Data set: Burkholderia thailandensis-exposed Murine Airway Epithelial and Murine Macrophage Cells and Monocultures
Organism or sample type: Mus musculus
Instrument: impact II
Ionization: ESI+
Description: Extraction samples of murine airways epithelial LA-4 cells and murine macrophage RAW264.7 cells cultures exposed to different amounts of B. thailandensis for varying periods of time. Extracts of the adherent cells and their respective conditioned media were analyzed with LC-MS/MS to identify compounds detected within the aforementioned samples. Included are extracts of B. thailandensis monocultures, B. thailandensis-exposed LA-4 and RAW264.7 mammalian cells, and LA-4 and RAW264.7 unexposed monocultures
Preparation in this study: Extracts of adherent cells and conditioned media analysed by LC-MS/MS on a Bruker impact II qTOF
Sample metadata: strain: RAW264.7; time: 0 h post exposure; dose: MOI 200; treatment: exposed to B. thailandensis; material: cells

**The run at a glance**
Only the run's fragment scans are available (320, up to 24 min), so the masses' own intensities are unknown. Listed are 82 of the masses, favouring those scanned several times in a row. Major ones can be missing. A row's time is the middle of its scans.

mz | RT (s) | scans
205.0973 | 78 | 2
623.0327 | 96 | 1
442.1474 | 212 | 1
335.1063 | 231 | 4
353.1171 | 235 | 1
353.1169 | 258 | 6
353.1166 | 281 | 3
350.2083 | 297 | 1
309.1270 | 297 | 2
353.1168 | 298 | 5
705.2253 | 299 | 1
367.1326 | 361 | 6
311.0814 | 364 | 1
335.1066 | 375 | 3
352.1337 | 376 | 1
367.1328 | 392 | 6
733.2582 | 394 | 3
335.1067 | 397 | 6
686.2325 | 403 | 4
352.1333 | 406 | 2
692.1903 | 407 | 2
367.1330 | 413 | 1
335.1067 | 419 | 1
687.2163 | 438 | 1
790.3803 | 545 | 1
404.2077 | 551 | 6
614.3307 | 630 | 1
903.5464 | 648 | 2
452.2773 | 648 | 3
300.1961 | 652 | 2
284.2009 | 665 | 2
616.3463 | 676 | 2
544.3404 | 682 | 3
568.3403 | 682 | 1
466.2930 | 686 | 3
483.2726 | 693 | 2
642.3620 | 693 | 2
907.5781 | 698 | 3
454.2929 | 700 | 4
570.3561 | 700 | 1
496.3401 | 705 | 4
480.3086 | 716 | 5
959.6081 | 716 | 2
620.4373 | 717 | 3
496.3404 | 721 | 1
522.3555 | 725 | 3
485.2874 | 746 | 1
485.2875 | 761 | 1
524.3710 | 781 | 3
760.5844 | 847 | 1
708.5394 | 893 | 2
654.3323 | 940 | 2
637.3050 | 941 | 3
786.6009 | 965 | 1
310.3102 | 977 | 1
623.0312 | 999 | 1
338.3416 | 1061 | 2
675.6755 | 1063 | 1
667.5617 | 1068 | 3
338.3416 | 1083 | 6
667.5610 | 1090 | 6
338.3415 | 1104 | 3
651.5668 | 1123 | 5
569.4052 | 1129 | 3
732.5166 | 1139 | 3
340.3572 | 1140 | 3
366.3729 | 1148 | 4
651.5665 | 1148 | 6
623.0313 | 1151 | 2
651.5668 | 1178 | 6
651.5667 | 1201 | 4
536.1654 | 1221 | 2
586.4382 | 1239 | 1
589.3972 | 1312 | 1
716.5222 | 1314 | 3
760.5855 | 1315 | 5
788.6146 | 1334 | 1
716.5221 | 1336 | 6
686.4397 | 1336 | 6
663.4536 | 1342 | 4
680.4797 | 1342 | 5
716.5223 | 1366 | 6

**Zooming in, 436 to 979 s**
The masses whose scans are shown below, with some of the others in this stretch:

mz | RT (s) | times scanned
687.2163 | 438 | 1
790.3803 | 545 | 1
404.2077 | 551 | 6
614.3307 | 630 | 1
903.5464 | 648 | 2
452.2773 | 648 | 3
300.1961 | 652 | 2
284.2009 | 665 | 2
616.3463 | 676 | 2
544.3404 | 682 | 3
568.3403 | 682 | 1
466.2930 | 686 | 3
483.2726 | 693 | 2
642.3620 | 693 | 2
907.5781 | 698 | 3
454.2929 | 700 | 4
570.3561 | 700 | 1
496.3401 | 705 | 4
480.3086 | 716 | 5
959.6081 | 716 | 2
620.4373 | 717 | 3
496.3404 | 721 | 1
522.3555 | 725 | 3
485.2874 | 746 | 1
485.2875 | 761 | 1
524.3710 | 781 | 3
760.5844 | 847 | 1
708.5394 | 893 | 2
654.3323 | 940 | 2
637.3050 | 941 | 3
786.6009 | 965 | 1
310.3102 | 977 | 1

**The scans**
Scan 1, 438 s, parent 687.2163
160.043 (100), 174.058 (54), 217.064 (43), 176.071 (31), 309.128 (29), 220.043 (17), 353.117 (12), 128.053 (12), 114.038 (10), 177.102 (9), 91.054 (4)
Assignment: Tentatively CC1(C)SC(C(NC(=O)Cc2ccccc2)C(=O)N2C(C(NC(=O)Cc3ccccc3)C(=O)O)SC(C)(C)C2C(=O)O)NC1C(=O)O or a related isomer (C32H38N4O9S2, [M+H]+).
Assigned peaks:
  91.054 C7H7+
  114.038 C5H8NS+
  128.053 C6H10NS+
  160.043 C6H10NO2S+
  174.058 C7H12NO2S+
  176.071 C10H10NO2+
  177.102 C10H13N2O+
  220.043 C11H10NO2S+

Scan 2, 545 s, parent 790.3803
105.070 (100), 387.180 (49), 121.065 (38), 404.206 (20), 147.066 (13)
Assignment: C44H56NO12+; most likely C22H26O6 as [2M+NH4]+. No structure assigned. This ion alone may not settle the call.
Assigned peaks:
  105.070 C8H9+
  121.065 C8H9O+
  147.066 C6H11O4+
  387.180 C22H27O6+
  404.206 C22H30NO6+

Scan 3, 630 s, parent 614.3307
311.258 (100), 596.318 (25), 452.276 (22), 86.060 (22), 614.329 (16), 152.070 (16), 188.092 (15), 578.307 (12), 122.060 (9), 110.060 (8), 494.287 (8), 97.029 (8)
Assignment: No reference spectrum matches. Candidate ion formulas, none certain: C27H53NO12P+, score 0.51; C32H49NNaO9+, score 0.35; C29H53KNO10+, score 0.11. If right, neutral C27H52NO12P, [M+H]+. Assuming C27H53NO12P+: assigned product ions: 596.318 C27H51NO11P+, 578.307 C27H49NO10P+, 494.287 C23H45NO8P+, 452.276 C21H43NO7P+, 311.258 C19H35O3+, 188.092 C8H14NO4+, 152.070 C8H10NO2+, 122.060 C7H8NO+, 110.060 C6H8NO+, 97.029 C5H5O2+, 86.060 C4H8NO+. Losses from the precursor: H2O to 596.318, C6H10O5 to 452.276.

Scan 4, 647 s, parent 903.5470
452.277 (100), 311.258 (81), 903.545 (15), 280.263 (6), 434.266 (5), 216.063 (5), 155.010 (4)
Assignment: Ion formula probably C42H85N2O14P2+.
Assigned peaks:
  155.010 C3H8O5P+
  216.063 C5H15NO6P+
  280.263 C18H34NO+
  311.258 C19H35O3+
  434.266 C21H41NO6P+
  452.277 C21H43NO7P+
  903.545 C42H85N2O14P2+ (precursor)

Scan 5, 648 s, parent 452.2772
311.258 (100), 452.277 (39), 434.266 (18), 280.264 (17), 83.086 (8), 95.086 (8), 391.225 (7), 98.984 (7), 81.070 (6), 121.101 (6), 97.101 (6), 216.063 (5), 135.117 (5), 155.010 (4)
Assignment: Fragments are those of a lysophosphatidylethanolamine. Mass fits LPE 16:1, C21H42NO7P, as [M+H]+.
Assigned peaks:
  81.070 C6H9+
  83.086 C6H11+
  95.086 C7H11+
  97.101 C7H13+
  98.984 H4O4P+
  121.101 C9H13+
  135.117 C10H15+
  155.010 C3H8O5P+
  216.063 C5H15NO6P+
  280.264 C18H34NO+ loss of C3H9O6P
  311.258 C19H35O3+ loss of C2H8NO4P
  391.225 C19H36O6P+ loss of C2H7NO
  434.266 C21H41NO6P+ loss of H2O
  452.277 C21H43NO7P+ (precursor)

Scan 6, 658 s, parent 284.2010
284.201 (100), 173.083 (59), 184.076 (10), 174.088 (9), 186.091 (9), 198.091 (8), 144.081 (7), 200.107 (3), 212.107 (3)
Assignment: [M+H]+ of C19H25NO; best candidate, uncertain: 3-methyl-2-[(E)-non-2-enyl]-1H-quinolin-4-one, CCCCCCC=CCc1[nH]c2ccccc2c(=O)c1C.
Candidates for C19H25NO [M+H]+, with the chance of each:
  0.62 3-methyl-2-[(E)-non-2-enyl]-1H-quinolin-4-one, CCCCCCC=CCc1[nH]c2ccccc2c(=O)c1C
  0.06 2-methyl-3-[(Z)-non-2-enyl]-1H-quinolin-4-one, CCCCCCC=CCc1c(C)[nH]c2ccccc2c1=O
  0.32 something else
Assigned peaks:
  144.081 C10H10N+ loss of C9H16O
  173.083 C11H11NO+•
  184.076 C12H10NO+ loss of C7H16
  186.091 C12H12NO+ loss of C7H14
  198.091 C13H12NO+ loss of C6H14
  200.107 C13H14NO+ loss of C6H12
  212.107 C14H14NO+ loss of C5H12
  284.201 C19H26NO+ (precursor)

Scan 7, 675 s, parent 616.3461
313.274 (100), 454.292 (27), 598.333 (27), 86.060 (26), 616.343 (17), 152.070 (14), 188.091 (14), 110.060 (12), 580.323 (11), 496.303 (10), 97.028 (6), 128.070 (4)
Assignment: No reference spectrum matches. Candidate ion formulas, none certain: C27H55NO12P+, score 0.60; C32H51NNaO9+, score 0.37. If right, neutral C27H54NO12P, [M+H]+. Assuming C27H55NO12P+: fragment formulas: 598.333 C27H53NO11P+, 580.323 C27H51NO10P+, 496.303 C23H47NO8P+, 454.292 C21H45NO7P+, 313.274 C19H37O3+, 188.091 C8H14NO4+, 152.070 C8H10NO2+, 128.070 C6H10NO2+, 110.060 C6H8NO+, 97.028 C5H5O2+, 86.060 C4H8NO+. Losses from the precursor: C6H10O5 to 454.292.

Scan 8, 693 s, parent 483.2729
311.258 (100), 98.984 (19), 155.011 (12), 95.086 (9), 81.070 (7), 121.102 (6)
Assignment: Tentatively the lipid LPG 16:1 (C22H43O9P, [M+H]+).
Assigned peaks:
  81.070 C6H9+
  95.086 C7H11+
  98.984 H4O4P+
  121.102 C9H13+
  155.011 C3H8O5P+
  311.258 C19H35O3+ loss of C3H9O6P

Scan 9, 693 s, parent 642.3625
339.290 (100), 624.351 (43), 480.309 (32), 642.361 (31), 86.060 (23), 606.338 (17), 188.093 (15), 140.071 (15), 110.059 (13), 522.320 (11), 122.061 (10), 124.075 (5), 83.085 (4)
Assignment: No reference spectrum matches. No confident formula. Losses from the precursor: H2O to 624.351, C6H10O5 to 480.309. Low-mass fragments fit 140.071 C7H10NO2+, 122.061 C7H8NO+, 86.060 C4H8NO+.

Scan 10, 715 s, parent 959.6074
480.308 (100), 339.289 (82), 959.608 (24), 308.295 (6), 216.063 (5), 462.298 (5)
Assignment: Ion formula probably C46H93N2O14P2+.
Assigned peaks:
  216.063 C5H15NO6P+
  308.295 C20H38NO+
  339.289 C21H39O3+
  462.298 C23H45NO6P+
  480.308 C23H47NO7P+
  959.608 C46H93N2O14P2+ (precursor)

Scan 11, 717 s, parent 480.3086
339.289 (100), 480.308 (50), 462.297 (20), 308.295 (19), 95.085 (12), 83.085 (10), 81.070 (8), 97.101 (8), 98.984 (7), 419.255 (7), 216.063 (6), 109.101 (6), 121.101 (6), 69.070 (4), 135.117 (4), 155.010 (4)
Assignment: LPE 18:1, C23H46NO7P, [M+H]+; lysophosphatidylethanolamine by its class-specific fragments.
Assigned peaks:
  69.070 C5H9+
  81.070 C6H9+
  83.085 C6H11+
  95.085 C7H11+
  97.101 C7H13+
  98.984 H4O4P+
  109.101 C8H13+
  121.101 C9H13+
  135.117 C10H15+
  155.010 C3H8O5P+
  216.063 C5H15NO6P+
  308.295 C20H38NO+ loss of C3H9O6P
  339.289 C21H39O3+ loss of C2H8NO4P
  419.255 C21H40O6P+ loss of C2H7NO
  462.297 C23H45NO6P+ loss of H2O
  480.308 C23H47NO7P+ (precursor)

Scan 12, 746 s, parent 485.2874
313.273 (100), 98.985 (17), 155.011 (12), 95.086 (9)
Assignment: Tentatively the lipid LPG 16:0 (C22H45O9P, [M+H]+).
Assigned peaks:
  95.086 C7H11+
  98.985 H4O4P+
  155.011 C3H8O5P+
  313.273 C19H37O3+ loss of C3H9O6P

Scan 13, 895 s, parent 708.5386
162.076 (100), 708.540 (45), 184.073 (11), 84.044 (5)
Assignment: Ion formula probably C41H74NO8+. Likely class: Prenol lipids.
Assigned peaks:
  84.044 C4H6NO+
  162.076 C6H12NO4+
  708.540 C41H74NO8+ (precursor)

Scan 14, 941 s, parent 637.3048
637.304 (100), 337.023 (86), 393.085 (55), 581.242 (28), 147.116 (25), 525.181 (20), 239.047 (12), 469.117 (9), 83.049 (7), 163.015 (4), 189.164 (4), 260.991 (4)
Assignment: [M+H]+ of C33H50O8P2; best candidate, uncertain: CC(C)(C)c1ccc(OP2(=O)OCC3(CO2)COP(=O)(Oc2ccc(C(C)(C)C)cc2C(C)(C)C)OC3)c(C(C)(C)C)c1.
Candidates for C33H50O8P2 [M+H]+, with the chance of each:
  0.63 CC(C)(C)c1ccc(OP2(=O)OCC3(CO2)COP(=O)(Oc2ccc(C(C)(C)C)cc2C(C)(C)C)OC3)c(C(C)(C)C)c1
  0.37 something else
Assigned peaks:
  83.049 C5H7O+
  147.116 C11H15+
  163.015 C5H8O4P+
  189.164 C14H21+
  239.047 C11H12O4P+
  260.991 C5H11O8P2+
  337.023 C11H15O8P2+
  393.085 C15H23O8P2+
  469.117 C21H27O8P2+ loss of C12H24
  525.181 C25H35O8P2+ loss of C8H16
  581.242 C29H43O8P2+ loss of C4H8
  637.304 C33H51O8P2+ (precursor)

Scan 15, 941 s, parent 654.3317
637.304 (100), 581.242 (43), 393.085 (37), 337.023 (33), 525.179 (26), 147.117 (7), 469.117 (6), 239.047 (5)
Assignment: Comes out with scan 14, and the two masses fit one molecule, C33H50O8P2, as [M+H]+ there and [M+NH4]+ here. [M+NH4]+ of C33H50O8P2; best candidate, uncertain: CC(C)(C)c1ccc(OP2(=O)OCC3(CO2)COP(=O)(Oc2ccc(C(C)(C)C)cc2C(C)(C)C)OC3)c(C(C)(C)C)c1.
Candidates for C33H50O8P2 [M+NH4]+, with the chance of each:
  0.66 CC(C)(C)c1ccc(OP2(=O)OCC3(CO2)COP(=O)(Oc2ccc(C(C)(C)C)cc2C(C)(C)C)OC3)c(C(C)(C)C)c1
  0.34 something else
Assigned peaks:
  147.117 C11H15+
  239.047 C11H12O4P+
  337.023 C11H15O8P2+
  393.085 C15H23O8P2+
  469.117 C21H27O8P2+ loss of C12H27N
  525.179 C25H35O8P2+ loss of C8H19N
  581.242 C29H43O8P2+ loss of C4H11N
  637.304 C33H51O8P2+ loss of NH3

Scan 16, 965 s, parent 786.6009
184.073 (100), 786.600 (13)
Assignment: Ion formula C44H85NO8P+; adduct and structure open. Likely class: Glycerophospholipids.
Assigned peaks:
  184.073 C5H15NO4P+
  786.600 C44H85NO8P+ (precursor)

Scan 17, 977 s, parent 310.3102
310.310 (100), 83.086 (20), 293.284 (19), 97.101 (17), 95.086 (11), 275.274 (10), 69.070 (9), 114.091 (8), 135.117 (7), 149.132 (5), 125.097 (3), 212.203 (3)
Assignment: Tentatively the lipid FA 20:1 amide (C20H39NO, [M+H]+).
Assigned peaks:
  69.070 C5H9+
  83.086 C6H11+
  95.086 C7H11+
  97.101 C7H13+
  114.091 C6H12NO+ loss of C14H28
  125.097 C8H13O+ loss of C12H27N
  135.117 C10H15+
  149.132 C11H17+
  275.274 C20H35+ loss of H2O + NH3
  293.284 C20H37O+ loss of NH3
  310.310 C20H40NO+ (precursor)

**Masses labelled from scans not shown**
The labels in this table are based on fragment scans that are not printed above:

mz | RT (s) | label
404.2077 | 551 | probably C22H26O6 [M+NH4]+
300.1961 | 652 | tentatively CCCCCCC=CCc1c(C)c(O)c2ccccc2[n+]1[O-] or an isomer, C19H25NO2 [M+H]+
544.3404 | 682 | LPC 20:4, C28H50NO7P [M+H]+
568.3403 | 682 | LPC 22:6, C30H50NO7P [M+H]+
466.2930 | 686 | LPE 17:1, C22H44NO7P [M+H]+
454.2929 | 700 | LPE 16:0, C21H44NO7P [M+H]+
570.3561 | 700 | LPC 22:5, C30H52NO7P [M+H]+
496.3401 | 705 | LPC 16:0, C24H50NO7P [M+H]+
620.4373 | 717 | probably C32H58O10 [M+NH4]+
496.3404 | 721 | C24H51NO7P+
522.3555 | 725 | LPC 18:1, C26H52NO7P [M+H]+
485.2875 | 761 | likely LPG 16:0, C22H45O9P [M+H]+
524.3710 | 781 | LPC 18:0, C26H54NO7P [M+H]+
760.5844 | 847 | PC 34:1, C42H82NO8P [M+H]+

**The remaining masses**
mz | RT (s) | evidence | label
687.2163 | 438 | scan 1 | tentatively CC1(C)SC(C(NC(=O)Cc2ccccc2)C(=O)N2C(C(NC(=O)Cc3ccccc3)C(=O)O)SC(C)(C)C2C(=O)O)NC1C(=O)O or an isomer, C32H38N4O9S2 [M+H]+
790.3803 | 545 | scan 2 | probably C22H26O6 [2M+NH4]+
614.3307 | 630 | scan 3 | not assigned
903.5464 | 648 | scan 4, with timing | probably [2M+H]+ of the molecule that gives 452.2773 (LPE 16:1)
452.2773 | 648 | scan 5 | LPE 16:1, C21H42NO7P [M+H]+
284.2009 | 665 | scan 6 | tentatively 3-methyl-2-[(E)-non-2-enyl]-1H-quinolin-4-one, C19H25NO [M+H]+
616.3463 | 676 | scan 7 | not assigned
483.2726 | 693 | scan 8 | tentatively LPG 16:1, C22H43O9P [M+H]+
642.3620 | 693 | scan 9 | not assigned
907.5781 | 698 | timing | probably [2M+H]+ of the molecule that gives 454.2929 (LPE 16:0)
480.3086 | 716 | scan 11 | LPE 18:1, C23H46NO7P [M+H]+
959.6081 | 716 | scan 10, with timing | probably [2M+H]+ of the molecule that gives 480.3086 (LPE 18:1)
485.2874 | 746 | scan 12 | tentatively LPG 16:0, C22H45O9P [M+H]+
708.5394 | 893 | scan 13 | tentatively C41H74NO8+
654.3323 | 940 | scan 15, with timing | probably [M+NH4]+ of the molecule that gives 637.3050 (C33H50O8P2), usually a lab contaminant
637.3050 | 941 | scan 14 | tentatively CC(C)(C)c1ccc(OP2(=O)OCC3(CO2)COP(=O)(Oc2ccc(C(C)(C)C)cc2C(C)(C)C)OC3)c(C(C)(C)C)c1, C33H50O8P2 [M+H]+, usually a lab contaminant
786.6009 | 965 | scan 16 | C44H85NO8P+
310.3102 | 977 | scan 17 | tentatively FA 20:1 amide, C20H39NO [M+H]+

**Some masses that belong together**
- At 648 s, 2 masses probably come from one molecule, LPE 16:1 (C21H42NO7P): 452.2773 [M+H]+ and 903.5464 [2M+H]+.
- At 700 s, 2 masses probably come from one molecule, LPE 16:0 (C21H44NO7P): 454.2929 [M+H]+ and 907.5781 [2M+H]+.
- At 716 s, 2 masses probably come from one molecule, LPE 18:1 (C23H46NO7P): 480.3086 [M+H]+ and 959.6081 [2M+H]+.
- At 941 s, 2 masses probably come from one molecule, tentatively CC(C)(C)c1ccc(OP2(=O)OCC3(CO2)COP(=O)(Oc2ccc(C(C)(C)C)cc2C(C)(C)C)OC3)c(C(C)(C)C)c1 (C33H50O8P2), usually a lab contaminant: 637.3050 [M+H]+ and 654.3323 [M+NH4]+.